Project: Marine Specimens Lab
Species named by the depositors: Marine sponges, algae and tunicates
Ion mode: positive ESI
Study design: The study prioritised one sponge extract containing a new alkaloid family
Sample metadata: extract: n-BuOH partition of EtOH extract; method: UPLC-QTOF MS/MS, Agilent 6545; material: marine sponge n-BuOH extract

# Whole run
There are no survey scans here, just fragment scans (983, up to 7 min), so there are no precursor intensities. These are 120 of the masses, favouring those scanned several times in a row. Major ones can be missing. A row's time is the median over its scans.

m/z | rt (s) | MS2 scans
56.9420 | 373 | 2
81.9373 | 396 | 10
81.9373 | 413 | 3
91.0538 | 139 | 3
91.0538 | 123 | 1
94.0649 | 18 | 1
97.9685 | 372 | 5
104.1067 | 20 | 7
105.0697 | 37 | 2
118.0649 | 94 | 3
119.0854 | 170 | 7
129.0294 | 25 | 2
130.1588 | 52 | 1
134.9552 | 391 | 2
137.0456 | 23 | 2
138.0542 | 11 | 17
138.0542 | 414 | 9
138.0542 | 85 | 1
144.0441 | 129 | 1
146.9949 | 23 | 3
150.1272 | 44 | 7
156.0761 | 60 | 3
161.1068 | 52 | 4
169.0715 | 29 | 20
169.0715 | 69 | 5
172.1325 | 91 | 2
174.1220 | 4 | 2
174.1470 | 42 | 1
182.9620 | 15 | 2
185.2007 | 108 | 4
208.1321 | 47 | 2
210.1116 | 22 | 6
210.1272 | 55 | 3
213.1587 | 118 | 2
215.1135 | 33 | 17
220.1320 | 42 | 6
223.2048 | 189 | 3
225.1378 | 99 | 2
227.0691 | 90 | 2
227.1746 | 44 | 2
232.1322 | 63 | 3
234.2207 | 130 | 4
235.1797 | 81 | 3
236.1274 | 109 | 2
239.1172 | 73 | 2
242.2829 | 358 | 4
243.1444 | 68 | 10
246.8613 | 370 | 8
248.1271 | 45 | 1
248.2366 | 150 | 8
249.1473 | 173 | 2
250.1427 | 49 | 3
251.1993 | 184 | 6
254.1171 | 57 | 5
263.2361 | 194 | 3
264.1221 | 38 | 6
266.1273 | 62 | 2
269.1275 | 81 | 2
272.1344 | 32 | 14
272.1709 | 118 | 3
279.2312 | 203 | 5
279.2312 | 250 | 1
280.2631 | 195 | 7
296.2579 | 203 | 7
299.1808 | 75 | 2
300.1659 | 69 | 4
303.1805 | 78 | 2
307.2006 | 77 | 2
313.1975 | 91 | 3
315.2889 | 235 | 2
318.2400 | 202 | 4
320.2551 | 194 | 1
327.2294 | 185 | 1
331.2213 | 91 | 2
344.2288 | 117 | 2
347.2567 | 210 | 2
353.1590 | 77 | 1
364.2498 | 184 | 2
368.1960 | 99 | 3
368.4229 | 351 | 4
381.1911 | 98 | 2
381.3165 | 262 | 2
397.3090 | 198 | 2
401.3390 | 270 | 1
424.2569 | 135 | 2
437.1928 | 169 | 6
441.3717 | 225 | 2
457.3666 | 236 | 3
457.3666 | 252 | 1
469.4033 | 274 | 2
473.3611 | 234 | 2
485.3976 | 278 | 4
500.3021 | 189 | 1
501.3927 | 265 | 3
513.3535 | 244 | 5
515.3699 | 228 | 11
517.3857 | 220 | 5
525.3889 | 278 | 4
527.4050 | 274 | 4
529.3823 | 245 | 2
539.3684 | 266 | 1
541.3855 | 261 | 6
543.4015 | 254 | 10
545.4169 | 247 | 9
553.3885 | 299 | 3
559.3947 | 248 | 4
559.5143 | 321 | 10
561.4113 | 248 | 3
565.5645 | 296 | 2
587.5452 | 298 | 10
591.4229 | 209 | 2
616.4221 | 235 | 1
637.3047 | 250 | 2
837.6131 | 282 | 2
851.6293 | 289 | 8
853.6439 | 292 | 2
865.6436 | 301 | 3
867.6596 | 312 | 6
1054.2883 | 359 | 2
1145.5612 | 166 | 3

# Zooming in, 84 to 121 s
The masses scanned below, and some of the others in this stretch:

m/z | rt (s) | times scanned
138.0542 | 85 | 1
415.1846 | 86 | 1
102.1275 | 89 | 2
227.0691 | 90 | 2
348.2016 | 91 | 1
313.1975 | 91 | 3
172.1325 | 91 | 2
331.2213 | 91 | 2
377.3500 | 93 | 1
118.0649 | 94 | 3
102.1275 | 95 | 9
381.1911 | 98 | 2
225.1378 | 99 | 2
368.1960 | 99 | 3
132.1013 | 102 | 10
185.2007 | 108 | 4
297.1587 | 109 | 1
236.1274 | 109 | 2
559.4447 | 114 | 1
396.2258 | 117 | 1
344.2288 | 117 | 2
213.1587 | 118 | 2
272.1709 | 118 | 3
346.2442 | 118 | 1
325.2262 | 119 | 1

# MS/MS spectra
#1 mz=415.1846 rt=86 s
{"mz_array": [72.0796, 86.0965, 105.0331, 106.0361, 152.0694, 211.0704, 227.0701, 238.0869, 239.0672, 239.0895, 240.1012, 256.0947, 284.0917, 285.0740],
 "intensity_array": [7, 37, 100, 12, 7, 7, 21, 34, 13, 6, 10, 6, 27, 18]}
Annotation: Assigned product ions: 285.0740 C16H13O5+, 284.0917 C16H14NO4+, 238.0869 C15H12NO2+, 227.0701 C14H11O3+, 105.0331 C7H5O+, 86.0965 C5H12N+. Best ion formula, uncertain: C22H27N2O6+.

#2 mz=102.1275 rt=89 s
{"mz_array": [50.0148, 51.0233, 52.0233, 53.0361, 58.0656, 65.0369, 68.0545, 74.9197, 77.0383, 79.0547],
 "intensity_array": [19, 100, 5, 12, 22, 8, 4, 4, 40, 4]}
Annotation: Ion formula C6H16N+; adduct and structure open. This scan alone may not settle the call.

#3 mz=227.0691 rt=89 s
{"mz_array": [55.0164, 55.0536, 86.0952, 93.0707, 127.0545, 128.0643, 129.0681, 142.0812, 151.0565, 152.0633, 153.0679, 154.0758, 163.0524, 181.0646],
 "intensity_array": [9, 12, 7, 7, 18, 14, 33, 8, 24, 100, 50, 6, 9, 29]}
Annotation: Mass differences fit CH2O2 to 181.0646. Ion formula C14H11O3+; adduct and structure open. This scan alone may not settle the call.
Possible structures for C14H10O3 [M+H]+ (probability):
  22% Dithranol, O=C1c2c(O)cccc2Cc2cccc(O)c21
  78% other

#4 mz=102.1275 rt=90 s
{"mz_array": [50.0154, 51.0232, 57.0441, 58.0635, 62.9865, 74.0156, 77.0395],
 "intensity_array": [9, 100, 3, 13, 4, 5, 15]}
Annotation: Ion formula C6H16N+; adduct and structure open. This scan alone may not settle the call.

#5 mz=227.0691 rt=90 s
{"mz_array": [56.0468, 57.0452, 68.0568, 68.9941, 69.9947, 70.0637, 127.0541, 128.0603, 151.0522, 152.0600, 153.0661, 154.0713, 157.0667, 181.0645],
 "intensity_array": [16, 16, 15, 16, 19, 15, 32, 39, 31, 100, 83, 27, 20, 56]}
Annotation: Mass differences fit CH2O2 to 181.0645. Small ions: 127.0541 C10H7+, 70.0637 C4H8N+, 57.0452 C2H5N2+. Formula: undetermined. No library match.

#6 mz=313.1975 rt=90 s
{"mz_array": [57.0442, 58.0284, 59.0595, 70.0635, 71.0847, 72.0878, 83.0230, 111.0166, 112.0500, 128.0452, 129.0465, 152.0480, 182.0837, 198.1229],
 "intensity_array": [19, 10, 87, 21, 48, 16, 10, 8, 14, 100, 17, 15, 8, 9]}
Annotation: Small ions: 83.0230 C3H3N2O+, 71.0847 C5H11+, 59.0595 C2H7N2+, 58.0284 C2H4NO+, 57.0442 C2H5N2+. Formula: undetermined. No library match.

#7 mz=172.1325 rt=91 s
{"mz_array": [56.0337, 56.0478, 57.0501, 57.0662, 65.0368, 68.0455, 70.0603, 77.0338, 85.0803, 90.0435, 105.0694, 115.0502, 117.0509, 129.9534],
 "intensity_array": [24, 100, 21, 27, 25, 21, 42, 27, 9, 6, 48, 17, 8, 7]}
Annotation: Ion formula C9H18NO2+; adduct and structure open. Much of the strong signal is not assigned to this ion.

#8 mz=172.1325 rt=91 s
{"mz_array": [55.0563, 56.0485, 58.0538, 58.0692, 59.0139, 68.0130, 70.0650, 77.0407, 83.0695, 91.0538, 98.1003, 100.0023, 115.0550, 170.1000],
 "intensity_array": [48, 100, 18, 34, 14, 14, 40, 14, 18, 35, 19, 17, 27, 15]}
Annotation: Assigned ions: 91.0538 C7H7+, 70.0650 C4H8N+, 56.0485 C3H6N+. Ion C9H18NO2+, likely [M+H]+ of C9H17NO2; structure open. Much of the strong signal is not assigned to this ion.

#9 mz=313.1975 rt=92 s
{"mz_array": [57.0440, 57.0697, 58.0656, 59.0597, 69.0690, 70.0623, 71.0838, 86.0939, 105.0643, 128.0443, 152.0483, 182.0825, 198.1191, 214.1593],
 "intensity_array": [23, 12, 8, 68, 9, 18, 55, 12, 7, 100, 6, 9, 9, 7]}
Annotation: Best ion formula, uncertain: C13H25N6O3+. The call may need more than this one scan.
Possible structures for C13H24N6O3 [M+H]+ (probability):
  14% NC(=O)C1CCCN1C(=O)CNC(=O)CCCCN=C(N)N (in silico)
  86% other

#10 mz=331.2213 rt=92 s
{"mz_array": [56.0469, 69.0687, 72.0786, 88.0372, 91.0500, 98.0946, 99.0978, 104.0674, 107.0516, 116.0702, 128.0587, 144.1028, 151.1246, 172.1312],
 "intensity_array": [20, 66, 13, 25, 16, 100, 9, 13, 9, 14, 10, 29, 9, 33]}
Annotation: Small ions: 144.1028 C7H14NO2+, 116.0702 C5H10NO2+, 69.0687 C5H9+. Formula: undetermined. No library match.

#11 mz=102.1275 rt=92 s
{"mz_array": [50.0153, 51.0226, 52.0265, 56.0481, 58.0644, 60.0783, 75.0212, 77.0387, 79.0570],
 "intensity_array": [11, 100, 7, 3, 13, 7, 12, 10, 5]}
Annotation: Ion C6H16N+, likely [M+H]+ of C6H15N; structure open.

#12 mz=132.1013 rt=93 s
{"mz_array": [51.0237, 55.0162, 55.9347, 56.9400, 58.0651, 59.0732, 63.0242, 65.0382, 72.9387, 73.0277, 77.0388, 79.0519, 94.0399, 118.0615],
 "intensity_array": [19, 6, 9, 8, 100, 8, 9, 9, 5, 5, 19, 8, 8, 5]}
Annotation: Assigned ions: 58.0651 C3H8N+, 51.0237 C4H3+. Ion C6H14NO2+, likely [M+H]+ of C6H13NO2; structure open.
Possible structures (probability):
  31% Alanine betaine, CC(C(=O)[O-])[N+](C)(C)C as [M+H]+
  7% (2-methoxy-2-oxoethyl)-trimethylazanium, COC(=O)C[N+](C)(C)C as [M]+
  4% Beta-alanine betaine, C[N+](C)(C)CCC(=O)[O-] as [M+H]+
  4% (3-hydroxy-2-oxopropyl)-trimethylazanium, C[N+](C)(C)CC(=O)CO as [M]+
  54% other

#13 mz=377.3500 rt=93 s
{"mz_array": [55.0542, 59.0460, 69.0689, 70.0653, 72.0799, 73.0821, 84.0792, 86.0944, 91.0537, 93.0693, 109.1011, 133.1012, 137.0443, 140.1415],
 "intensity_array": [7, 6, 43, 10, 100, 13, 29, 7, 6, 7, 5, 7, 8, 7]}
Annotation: Peaks explained: 84.0792 C5H10N+, 72.0799 C4H10N+, 69.0689 C5H9+. A weak lead: FA 20:3 amide of putrescine, C24H44N2O, [M+H]+.

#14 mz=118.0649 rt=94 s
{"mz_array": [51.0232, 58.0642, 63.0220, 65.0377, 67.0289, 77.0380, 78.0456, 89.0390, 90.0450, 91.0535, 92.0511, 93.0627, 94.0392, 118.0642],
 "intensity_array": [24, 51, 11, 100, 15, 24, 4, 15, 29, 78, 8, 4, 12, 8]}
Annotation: Assigned ions: 91.0535 C7H7+, 89.0390 C7H5+, 77.0380 C6H5+, 65.0377 C5H5+, 63.0220 C5H3+, 51.0232 C4H3+. Ion formula C8H8N+; adduct and structure open. Likely class: Indoles and derivatives.

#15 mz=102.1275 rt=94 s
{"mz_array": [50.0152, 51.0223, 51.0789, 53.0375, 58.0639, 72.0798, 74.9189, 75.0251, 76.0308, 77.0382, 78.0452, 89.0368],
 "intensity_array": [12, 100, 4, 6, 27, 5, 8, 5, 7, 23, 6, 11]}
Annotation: Fragment formulas: 72.0798 C4H10N+, 58.0639 C3H8N+. Ion C6H16N+, likely [M+H]+ of C6H15N; structure open.

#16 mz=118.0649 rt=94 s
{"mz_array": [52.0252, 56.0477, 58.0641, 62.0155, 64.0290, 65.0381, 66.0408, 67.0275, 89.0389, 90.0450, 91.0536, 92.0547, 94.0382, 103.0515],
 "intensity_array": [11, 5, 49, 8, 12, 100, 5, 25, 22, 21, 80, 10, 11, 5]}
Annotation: Peaks explained: 91.0536 C7H7+, 65.0381 C5H5+. Ion formula C8H8N+; adduct and structure open. Likely class: Indoles and derivatives.

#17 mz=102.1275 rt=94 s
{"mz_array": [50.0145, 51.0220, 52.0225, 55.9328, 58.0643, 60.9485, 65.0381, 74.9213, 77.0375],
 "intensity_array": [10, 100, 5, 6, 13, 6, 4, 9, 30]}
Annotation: Ion formula C6H16N+; adduct and structure open. This scan alone may not settle the call.

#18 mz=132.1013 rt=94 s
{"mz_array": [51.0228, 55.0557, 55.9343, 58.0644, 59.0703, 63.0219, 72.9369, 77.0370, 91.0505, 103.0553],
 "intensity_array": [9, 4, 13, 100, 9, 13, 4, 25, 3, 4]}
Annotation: Ion formula C6H14NO2+; adduct and structure open. This scan alone may not settle the call.

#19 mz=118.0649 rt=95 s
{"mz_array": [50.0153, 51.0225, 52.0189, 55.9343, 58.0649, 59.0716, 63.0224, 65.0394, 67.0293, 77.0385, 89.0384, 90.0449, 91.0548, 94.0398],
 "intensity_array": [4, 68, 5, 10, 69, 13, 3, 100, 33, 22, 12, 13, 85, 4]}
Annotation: Fragments: 91.0548 C7H7+, 89.0384 C7H5+, 77.0385 C6H5+, 65.0394 C5H5+, 52.0189 C3H2N+, 51.0225 C4H3+. Ion formula C8H8N+; adduct and structure open. Likely class: Indoles and derivatives.

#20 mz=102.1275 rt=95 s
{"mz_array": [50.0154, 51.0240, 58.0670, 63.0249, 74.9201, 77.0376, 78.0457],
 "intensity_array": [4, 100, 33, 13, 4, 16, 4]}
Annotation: Ion formula C6H16N+; adduct and structure open. This scan alone may not settle the call.

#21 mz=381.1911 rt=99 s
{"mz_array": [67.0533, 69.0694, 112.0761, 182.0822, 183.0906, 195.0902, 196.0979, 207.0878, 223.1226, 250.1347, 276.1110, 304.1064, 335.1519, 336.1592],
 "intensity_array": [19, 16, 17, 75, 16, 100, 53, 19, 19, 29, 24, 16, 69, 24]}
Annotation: Mass differences fit C2H6O to 335.1519. Small ions: 69.0694 C5H9+. Tentative formulas, best first: C21H25N4O3+, score 0.34. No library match.

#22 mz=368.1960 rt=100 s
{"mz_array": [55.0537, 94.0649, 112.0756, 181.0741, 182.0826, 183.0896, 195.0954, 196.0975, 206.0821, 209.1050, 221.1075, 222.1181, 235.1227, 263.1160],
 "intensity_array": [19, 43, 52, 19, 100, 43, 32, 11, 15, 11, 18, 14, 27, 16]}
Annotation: Small ions: 94.0649 C6H8N+, 55.0537 C4H7+. Formula: undetermined. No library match.

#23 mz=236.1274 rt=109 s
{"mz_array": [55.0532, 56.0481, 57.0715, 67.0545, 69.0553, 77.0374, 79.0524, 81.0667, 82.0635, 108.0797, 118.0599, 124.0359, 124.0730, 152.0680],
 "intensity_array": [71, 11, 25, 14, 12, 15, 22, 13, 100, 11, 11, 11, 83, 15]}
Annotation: Fragment formulas: 77.0374 C6H5+, 67.0545 C5H7+, 55.0532 C4H7+. Ion formula C13H18NO3+; adduct and structure open.

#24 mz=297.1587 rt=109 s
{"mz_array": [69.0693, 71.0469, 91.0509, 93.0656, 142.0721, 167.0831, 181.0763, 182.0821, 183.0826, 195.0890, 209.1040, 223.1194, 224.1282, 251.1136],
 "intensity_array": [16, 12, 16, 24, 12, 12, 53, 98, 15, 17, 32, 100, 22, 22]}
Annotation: Ion C18H21N2O2+, likely [M+H]+ of C18H20N2O2; structure open.

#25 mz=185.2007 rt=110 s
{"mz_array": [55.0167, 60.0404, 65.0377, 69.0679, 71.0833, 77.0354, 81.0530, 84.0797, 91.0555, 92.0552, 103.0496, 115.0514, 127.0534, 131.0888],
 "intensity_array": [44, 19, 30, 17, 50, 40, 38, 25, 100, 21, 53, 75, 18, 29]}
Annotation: Small ions: 84.0797 C5H10N+. Possible markers: 84.0797 (lysine or pipecolate immonium). Formula: undetermined. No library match.

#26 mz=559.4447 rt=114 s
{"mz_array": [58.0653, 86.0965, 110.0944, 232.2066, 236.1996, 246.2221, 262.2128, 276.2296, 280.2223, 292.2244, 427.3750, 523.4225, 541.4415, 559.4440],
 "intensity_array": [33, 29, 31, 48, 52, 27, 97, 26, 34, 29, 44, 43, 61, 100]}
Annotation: Mass differences fit 2 H2O to 523.4225. Small ions: 86.0965 C5H12N+, 58.0653 C3H8N+. Possible markers: 86.0965 (leucine or isoleucine immonium). Formula: undetermined. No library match.

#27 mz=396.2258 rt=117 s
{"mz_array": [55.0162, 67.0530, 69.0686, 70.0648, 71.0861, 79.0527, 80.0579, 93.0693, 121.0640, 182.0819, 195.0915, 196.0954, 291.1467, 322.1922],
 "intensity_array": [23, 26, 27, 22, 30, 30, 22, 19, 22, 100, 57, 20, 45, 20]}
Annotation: Small ions: 71.0861 C5H11+, 70.0648 C4H8N+, 69.0686 C5H9+. Possible markers: 70.0648 (proline immonium). Tentative formulas, best first: C23H30N3O3+, score 0.33. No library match.

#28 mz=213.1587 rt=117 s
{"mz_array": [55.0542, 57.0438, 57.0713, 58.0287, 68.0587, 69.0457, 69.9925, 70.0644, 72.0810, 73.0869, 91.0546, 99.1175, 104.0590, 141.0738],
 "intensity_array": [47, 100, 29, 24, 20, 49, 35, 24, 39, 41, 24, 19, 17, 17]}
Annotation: Ion C11H21N2O2+, likely [M+H]+ of C11H20N2O2; structure open.

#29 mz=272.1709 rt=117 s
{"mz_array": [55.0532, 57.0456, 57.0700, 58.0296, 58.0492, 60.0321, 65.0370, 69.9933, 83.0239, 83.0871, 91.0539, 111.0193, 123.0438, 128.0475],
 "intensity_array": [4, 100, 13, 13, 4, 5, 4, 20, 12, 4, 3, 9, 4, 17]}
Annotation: Small ions: 83.0239 C3H3N2O+, 58.0296 C2H4NO+, 57.0700 C4H9+, 57.0456 C2H5N2+. Tentative formulas, best first: C11H22N5O3+, score 0.29. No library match.

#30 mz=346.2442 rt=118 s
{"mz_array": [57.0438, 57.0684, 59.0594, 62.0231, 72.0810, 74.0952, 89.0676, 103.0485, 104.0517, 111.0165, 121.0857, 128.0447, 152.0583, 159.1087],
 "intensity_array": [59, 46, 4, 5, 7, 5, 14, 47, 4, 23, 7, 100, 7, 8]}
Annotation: Small ions: 121.0857 C5H13O3+, 72.0810 C4H10N+, 57.0684 C4H9+, 57.0438 C2H5N2+. Formula: undetermined. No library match.

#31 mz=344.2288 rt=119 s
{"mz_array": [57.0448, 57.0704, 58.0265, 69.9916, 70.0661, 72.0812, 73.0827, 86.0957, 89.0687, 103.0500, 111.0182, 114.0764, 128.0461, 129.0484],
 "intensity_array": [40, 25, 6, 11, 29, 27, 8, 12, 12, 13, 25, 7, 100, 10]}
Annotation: Small ions: 86.0957 C5H12N+, 72.0812 C4H10N+, 70.0661 C4H8N+, 57.0704 C4H9+, 57.0448 C2H5N2+. Possible markers: 70.0661 (proline immonium). Formula: undetermined. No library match.

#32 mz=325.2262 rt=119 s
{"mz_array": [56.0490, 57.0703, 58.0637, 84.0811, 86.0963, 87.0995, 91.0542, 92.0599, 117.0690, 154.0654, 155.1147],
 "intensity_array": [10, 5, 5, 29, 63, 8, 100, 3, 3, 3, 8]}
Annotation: Marker ions: 91.0542 benzyl/tropylium. Formula C21H29N2O, ion [M]+. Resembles Denatonium (CC[N+](CC)(CC(=O)Nc1c(C)cccc1C)Cc1ccccc1) but not peak for peak; possibly an isomer. Class: Organic acids and derivatives / Carboxylic acids and derivatives.

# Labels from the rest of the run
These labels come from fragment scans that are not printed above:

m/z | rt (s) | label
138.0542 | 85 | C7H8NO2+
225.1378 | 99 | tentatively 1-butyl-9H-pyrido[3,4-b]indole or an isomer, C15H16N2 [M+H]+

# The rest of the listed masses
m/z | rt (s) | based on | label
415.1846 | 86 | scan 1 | tentatively C22H27N2O6+
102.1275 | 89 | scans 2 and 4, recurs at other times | probably C6H16N+ (perhaps background, or a peak's tail)
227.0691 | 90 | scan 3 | probably C14H11O3+
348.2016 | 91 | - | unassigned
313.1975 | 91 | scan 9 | tentatively C13H25N6O3+
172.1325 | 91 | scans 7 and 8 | probably C9H17NO2 [M+H]+ (the spectrum may be mixed)
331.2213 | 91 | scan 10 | unassigned
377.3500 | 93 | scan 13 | tentatively FA 20:3 amide of putrescine, C24H44N2O [M+H]+
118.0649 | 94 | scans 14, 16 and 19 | C8H8N+
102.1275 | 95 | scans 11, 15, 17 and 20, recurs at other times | probably C6H15N [M+H]+ (perhaps background, or a peak's tail)
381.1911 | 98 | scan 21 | unassigned
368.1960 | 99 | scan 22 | unassigned
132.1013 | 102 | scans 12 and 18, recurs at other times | probably C6H13NO2 [M+H]+ (perhaps background, or a peak's tail)
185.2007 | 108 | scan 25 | unassigned
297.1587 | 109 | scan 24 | probably C18H20N2O2 [M+H]+
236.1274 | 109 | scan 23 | probably C13H18NO3+
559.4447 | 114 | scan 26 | unassigned
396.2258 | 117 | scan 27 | unassigned
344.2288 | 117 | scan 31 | unassigned
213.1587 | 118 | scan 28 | probably C11H20N2O2 [M+H]+
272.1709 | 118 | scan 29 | unassigned
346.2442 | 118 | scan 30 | unassigned
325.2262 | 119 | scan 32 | tentatively Denatonium or an isomer, C21H29N2O [M]+, usually a lab contaminant